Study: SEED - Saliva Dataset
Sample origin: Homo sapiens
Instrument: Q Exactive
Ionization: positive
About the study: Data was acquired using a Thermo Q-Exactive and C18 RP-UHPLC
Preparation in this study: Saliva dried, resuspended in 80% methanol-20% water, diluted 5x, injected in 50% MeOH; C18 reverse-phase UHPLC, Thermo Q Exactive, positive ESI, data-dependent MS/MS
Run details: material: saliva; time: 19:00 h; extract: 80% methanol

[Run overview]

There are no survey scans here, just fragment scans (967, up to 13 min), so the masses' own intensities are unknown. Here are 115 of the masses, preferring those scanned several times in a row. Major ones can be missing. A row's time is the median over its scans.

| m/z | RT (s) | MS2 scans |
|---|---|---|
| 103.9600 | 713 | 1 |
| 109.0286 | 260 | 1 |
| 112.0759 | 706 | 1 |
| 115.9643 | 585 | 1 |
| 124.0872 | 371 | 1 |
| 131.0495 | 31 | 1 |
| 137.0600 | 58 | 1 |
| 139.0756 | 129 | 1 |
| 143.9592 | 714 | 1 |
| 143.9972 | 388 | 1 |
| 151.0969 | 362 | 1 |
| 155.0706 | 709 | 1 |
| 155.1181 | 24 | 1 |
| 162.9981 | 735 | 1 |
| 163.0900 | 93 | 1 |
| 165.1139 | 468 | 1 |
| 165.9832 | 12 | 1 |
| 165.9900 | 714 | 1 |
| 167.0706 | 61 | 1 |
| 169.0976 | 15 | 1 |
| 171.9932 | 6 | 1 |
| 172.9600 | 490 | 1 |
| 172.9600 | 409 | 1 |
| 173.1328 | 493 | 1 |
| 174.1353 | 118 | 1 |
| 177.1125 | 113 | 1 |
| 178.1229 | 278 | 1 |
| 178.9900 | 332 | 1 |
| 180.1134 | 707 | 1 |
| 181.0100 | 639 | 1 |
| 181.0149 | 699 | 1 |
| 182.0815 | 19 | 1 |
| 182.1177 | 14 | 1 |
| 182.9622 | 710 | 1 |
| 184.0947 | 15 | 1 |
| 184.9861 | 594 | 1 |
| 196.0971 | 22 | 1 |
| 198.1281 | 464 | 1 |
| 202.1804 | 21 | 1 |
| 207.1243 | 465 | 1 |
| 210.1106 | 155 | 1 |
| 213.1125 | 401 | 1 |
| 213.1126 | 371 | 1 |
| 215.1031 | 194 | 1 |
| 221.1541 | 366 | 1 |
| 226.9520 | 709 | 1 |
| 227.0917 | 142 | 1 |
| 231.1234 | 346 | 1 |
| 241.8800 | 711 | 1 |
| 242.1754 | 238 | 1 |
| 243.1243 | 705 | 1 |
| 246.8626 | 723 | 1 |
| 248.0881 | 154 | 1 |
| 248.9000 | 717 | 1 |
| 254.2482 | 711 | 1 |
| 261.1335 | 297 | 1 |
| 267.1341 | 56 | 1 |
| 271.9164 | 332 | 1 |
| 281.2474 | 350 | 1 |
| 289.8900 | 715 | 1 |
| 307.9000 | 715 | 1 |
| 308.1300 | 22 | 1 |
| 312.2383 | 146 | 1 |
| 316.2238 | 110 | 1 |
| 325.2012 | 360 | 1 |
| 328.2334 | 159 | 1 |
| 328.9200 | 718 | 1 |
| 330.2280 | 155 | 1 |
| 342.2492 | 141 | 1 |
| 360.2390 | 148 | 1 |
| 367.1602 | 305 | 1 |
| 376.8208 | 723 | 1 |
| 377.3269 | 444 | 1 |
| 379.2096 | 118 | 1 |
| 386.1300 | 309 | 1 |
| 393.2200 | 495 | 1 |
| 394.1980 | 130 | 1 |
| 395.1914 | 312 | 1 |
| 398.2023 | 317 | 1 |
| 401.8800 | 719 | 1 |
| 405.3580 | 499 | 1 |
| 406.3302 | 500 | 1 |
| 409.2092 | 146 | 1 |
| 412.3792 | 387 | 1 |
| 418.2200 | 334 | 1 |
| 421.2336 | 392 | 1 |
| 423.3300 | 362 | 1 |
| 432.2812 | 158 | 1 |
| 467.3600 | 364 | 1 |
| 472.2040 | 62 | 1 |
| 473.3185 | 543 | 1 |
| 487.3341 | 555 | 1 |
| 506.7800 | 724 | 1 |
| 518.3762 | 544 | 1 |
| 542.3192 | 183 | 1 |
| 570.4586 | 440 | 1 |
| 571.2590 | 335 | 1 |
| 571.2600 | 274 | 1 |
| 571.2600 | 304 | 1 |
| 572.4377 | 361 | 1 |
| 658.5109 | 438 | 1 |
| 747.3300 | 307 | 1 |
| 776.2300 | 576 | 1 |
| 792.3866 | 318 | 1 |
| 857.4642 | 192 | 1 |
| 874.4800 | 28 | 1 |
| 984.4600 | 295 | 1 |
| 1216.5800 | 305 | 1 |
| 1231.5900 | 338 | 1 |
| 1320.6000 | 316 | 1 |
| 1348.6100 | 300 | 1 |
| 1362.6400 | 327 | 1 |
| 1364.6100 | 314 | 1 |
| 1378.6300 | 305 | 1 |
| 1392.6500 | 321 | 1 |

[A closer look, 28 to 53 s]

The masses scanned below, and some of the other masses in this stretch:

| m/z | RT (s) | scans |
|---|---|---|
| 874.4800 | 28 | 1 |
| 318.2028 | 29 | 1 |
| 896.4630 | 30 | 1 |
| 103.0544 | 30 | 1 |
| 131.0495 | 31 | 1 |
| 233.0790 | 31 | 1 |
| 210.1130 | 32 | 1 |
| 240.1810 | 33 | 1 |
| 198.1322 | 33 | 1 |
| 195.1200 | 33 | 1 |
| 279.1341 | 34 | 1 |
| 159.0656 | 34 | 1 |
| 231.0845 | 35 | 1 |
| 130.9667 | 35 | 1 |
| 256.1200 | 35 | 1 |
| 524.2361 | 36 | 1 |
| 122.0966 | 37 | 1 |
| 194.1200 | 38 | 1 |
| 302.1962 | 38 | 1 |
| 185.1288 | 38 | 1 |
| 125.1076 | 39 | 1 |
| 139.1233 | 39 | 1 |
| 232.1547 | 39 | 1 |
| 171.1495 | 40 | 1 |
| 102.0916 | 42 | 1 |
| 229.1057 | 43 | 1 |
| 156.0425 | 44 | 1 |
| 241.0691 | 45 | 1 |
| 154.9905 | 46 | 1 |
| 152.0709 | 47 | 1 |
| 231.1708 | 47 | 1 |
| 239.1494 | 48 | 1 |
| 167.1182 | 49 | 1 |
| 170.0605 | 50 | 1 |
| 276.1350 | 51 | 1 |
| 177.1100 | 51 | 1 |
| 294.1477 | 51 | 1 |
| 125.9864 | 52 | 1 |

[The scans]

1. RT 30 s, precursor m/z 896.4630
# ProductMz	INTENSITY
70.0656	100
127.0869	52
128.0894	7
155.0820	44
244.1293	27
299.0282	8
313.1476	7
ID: C40H63N11NaO11+; most likely C40H63N11O11 as [M+Na]+. No structure assigned. Likely class: Polypeptides. This ion alone may not settle the call.
Fragment ions: 70.0656: C4H8N+; 127.0869: C6H11N2O+; 155.0820: C7H11N2O2+; 313.1476: C8H21N6O7+

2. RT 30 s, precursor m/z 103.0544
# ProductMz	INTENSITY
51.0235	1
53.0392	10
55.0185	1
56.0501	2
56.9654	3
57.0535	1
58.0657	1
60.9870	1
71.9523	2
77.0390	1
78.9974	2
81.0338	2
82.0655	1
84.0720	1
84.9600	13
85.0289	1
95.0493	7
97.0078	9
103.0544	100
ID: Composition C8H7+; not identified further. A better scan would help confirm this.

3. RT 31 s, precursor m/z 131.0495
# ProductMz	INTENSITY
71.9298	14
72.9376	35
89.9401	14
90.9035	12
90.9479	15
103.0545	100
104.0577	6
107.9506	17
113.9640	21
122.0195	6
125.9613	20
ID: Composition C9H7O+; not identified further. Some main peaks are unassigned, so the spectrum may be mixed.

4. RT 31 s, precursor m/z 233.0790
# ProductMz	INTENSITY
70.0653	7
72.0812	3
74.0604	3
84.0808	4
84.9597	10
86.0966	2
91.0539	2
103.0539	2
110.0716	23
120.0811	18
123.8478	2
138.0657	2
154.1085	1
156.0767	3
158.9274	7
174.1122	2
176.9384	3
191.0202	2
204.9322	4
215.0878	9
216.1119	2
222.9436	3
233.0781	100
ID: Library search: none. Formula: undetermined. By mass alone: 156.0767 C6H10N3O2+, 110.0716 C5H8N3+, 86.0966 C5H12N+, 84.0808 C5H10N+, 74.0604 C3H8NO+, 72.0812 C4H10N+, 70.0653 C4H8N+.

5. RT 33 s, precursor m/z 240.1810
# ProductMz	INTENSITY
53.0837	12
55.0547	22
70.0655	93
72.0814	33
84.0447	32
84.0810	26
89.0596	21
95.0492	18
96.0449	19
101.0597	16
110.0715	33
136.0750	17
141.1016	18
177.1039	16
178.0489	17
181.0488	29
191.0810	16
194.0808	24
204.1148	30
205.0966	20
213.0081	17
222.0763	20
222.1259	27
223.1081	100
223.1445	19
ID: Best ion formula, uncertain: C10H26NO5+. A better scan would help confirm this.

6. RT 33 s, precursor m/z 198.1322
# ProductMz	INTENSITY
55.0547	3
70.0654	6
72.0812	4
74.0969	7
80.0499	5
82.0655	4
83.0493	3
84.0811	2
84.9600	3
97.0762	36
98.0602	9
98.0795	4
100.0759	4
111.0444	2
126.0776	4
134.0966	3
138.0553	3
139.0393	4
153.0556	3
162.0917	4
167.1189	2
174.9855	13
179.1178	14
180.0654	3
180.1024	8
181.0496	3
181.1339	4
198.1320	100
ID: Best ion formula, uncertain: C10H17N2O2+. What was isolated is the M+1 isotope of that ion.

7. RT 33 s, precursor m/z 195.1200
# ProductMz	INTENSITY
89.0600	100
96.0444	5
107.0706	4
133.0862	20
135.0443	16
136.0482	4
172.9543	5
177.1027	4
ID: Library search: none. Formula: undetermined.

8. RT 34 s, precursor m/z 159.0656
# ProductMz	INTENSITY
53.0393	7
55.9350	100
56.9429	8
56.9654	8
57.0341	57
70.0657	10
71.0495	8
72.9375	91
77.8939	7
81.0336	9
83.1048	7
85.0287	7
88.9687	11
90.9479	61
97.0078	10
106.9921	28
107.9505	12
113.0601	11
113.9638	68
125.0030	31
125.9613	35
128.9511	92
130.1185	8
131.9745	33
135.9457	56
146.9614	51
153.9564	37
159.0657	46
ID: Best ion formula, uncertain: C7H11O4+. A better scan would help confirm this. Some main peaks are unassigned, so the spectrum may be mixed.

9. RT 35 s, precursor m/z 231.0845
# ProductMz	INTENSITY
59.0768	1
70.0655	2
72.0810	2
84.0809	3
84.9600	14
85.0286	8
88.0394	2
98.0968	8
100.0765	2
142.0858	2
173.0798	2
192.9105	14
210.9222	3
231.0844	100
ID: Likely inorganic or metal-containing ion. A better scan would help confirm this.

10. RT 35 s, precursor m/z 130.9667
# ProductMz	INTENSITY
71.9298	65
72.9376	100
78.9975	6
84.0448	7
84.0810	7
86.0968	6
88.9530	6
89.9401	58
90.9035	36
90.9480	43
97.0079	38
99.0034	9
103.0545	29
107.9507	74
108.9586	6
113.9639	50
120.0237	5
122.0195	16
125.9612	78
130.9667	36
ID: Likely iron adduct ion: FeC2H5NO2+.

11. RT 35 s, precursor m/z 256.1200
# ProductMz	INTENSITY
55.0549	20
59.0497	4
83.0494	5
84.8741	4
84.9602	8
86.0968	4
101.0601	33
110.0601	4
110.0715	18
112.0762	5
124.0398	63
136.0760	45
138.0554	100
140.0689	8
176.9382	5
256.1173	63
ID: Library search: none. Formula: undetermined. By mass alone: 138.0554 C7H8NO2+, 136.0760 C8H10NO+, 124.0398 C6H6NO2+, 112.0762 C6H10NO+, 110.0715 C5H8N3+, 101.0601 C5H9O2+.

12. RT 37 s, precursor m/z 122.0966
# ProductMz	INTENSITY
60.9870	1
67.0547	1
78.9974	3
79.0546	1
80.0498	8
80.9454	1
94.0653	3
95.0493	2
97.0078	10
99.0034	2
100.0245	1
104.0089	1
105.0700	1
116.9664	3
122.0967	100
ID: Composition C8H12N+; not identified further.

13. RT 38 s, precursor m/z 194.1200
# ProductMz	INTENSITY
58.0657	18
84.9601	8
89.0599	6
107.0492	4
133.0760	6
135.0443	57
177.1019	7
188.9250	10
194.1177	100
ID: C11H16NO2+; most likely C11H15NO2 as [M+H]+. No structure assigned.
Fragment ions: 58.0657: C3H8N+; 107.0492: C7H7O+; 135.0443: C8H7O2+; 194.1177: C11H16NO2+ precursor
Structure candidates for C11H15NO2 [M+H]+, most likely first: Butyl 4-aminobenzoate, CCCCOC(=O)c1ccc(N)cc1 29%; pentyl pyridine-4-carboxylate, CCCCCOC(=O)c1ccncc1 7%; something else 64%

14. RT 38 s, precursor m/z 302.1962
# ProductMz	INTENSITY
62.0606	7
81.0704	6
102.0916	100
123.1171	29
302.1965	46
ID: Tentatively CC1(C)CC(OC(=O)CCC(=O)O)CC(C)(C)N1CCO (C15H27NO5, [M+H]+).
Fragment ions: 62.0606: C2H8NO+; 81.0704: C6H9+; 102.0916: C5H12NO+; 123.1171: C9H15+; 302.1965: C15H28NO5+ precursor
Structure candidates for C15H27NO5 [M+H]+, most likely first: CC1(C)CC(OC(=O)CCC(=O)O)CC(C)(C)N1CCO 66%; CC1(C)CC(O)CC(C)(C)N1CCOC(=O)CCC(=O)O 5%; CCON1C(C)(C)CC(OC(=O)CCC(=O)O)CC1(C)C 4%; CC(O)N1C(C)(C)CC(OC(=O)CCC(=O)O)CC1(C)C 3%; something else 22%

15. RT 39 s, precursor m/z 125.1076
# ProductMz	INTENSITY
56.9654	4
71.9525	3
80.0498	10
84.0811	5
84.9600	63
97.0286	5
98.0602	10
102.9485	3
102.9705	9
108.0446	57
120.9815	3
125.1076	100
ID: Composition C7H13N2+; not identified further. A better scan would help confirm this. Some main peaks are unassigned, so the spectrum may be mixed.

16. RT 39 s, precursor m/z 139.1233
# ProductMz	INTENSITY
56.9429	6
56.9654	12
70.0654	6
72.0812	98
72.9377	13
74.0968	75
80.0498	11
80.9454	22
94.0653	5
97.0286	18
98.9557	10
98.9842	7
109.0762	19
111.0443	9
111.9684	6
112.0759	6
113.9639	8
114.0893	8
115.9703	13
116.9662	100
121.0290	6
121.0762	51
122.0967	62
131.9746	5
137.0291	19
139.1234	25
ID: Composition C8H15N2+; not identified further.
Fragment ions: 70.0654: C4H8N+; 72.0812: C4H10N+; 74.0968: C4H12N+; 80.0498: C5H6N+; 94.0653: C6H8N+; 109.0762: C6H9N2+; 122.0967: C8H12N+; 139.1234: C8H15N2+ precursor

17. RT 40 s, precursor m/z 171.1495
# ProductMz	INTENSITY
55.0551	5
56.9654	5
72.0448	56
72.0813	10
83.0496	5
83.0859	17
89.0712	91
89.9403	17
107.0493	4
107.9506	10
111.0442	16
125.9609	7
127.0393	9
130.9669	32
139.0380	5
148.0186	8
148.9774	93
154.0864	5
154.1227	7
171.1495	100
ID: Best ion formula, uncertain: C9H19N2O+.

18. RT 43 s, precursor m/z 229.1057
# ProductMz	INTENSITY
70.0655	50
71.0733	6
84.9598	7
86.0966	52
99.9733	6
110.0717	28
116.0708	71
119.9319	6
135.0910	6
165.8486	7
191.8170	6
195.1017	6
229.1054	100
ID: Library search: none. Formula: undetermined. By mass alone: 110.0717 C5H8N3+, 86.0966 C5H12N+, 70.0655 C4H8N+.

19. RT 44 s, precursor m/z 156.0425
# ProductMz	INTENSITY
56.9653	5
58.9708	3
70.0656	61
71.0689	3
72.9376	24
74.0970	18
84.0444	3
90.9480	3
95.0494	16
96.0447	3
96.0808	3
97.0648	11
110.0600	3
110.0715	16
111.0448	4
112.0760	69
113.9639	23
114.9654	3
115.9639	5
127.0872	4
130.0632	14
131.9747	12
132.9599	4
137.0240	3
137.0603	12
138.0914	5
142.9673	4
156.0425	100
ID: Best ion formula, uncertain: C3H11NO4P+. The call may need more than this one scan. Some main peaks are unassigned, so the spectrum may be mixed.

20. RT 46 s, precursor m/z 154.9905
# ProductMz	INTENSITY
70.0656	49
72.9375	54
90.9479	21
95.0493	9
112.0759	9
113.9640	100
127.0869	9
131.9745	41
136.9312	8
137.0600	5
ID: Likely iron adduct ion: FeC4H7N2O+.

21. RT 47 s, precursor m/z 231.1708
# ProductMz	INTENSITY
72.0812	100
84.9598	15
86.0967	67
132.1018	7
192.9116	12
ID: C11H23N2O3+; most likely C11H22N2O3 as [M+H]+. No structure assigned.
Fragment ions: 72.0812: C4H10N+; 86.0967: C5H12N+; 132.1018: C6H14NO2+
Structure candidates for C11H22N2O3 [M+H]+, most likely first: Valylleucine, CC(C)CC(NC(=O)C(N)C(C)C)C(=O)O 18%; ValylIsoleucine, CCC(C)C(NC(=O)C(N)C(C)C)C(=O)O 8%; something else 74%

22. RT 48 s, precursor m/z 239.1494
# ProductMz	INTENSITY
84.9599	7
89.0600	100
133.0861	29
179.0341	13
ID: Tentatively pentaethylene glycol, OCCOCCOCCOCCOCCO (C10H22O6, [M+H]+). Likely class: Organooxygen compounds.
Fragment ions: 89.0600: C4H9O2+; 133.0861: C6H13O3+
Structure candidates for C10H22O6 [M+H]+, most likely first: pentaethylene glycol, OCCOCCOCCOCCOCCO 58%; something else 42%

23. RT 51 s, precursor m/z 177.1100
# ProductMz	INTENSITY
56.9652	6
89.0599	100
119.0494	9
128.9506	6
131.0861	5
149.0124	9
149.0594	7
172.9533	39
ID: The ion at 89.0599 would be the monomer if this is a proton-bound dimer. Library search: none. Formula: undetermined.

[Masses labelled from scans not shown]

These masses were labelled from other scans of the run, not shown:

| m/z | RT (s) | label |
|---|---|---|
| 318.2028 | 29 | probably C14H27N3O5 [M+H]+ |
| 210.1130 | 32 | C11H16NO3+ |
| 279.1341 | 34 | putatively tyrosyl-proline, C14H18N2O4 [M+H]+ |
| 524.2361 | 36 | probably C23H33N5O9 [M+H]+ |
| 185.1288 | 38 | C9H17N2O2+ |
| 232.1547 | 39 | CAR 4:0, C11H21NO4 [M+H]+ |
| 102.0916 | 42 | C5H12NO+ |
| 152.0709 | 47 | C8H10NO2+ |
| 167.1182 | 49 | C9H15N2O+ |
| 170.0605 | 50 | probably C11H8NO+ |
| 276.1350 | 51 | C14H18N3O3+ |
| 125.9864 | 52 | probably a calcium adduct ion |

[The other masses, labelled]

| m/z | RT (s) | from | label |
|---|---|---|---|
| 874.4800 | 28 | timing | probably [M+H]+ of the molecule that gives 896.4630 (C40H63N11O11) |
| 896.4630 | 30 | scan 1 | probably C40H63N11O11 [M+Na]+ |
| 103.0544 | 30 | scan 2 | probably C8H7+ |
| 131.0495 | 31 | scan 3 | probably C9H7O+ (the spectrum may be mixed) |
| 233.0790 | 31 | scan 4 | unknown |
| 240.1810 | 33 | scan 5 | tentatively C10H26NO5+ |
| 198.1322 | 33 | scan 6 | perhaps an isotope peak of C10H17N2O2+ |
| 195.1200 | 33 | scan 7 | unknown |
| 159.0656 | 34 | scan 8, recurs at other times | tentatively C7H11O4+ (the spectrum may be mixed) (perhaps background, or a peak's tail) |
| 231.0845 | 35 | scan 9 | probably an inorganic or metal-containing ion |
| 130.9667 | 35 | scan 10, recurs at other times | probably an iron adduct ion (perhaps background, or a peak's tail) |
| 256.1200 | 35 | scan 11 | unknown |
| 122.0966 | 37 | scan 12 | probably C8H12N+ |
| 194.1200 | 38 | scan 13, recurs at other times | probably C11H15NO2 [M+H]+ (perhaps background, or a peak's tail) |
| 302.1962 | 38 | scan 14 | tentatively CC1(C)CC(OC(=O)CCC(=O)O)CC(C)(C)N1CCO, C15H27NO5 [M+H]+, usually a lab contaminant |
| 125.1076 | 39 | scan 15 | probably C7H13N2+ (the spectrum may be mixed) |
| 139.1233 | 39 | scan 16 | C8H15N2+ |
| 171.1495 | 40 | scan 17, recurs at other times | tentatively C9H19N2O+ (perhaps background, or a peak's tail) |
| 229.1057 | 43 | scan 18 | unknown |
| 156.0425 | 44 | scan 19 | tentatively C3H11NO4P+ (the spectrum may be mixed) |
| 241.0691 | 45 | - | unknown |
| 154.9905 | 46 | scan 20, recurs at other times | probably an iron adduct ion (perhaps background, or a peak's tail) |
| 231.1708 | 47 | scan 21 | probably C11H22N2O3 [M+H]+ |
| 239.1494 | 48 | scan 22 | tentatively pentaethylene glycol, C10H22O6 [M+H]+, usually a lab contaminant |
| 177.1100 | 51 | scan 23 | unknown |
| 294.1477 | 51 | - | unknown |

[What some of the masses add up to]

- At 30 s, 2 masses probably come from one molecule, C40H63N11O11: 896.4630 [M+Na]+ and 874.4800 [M+H]+.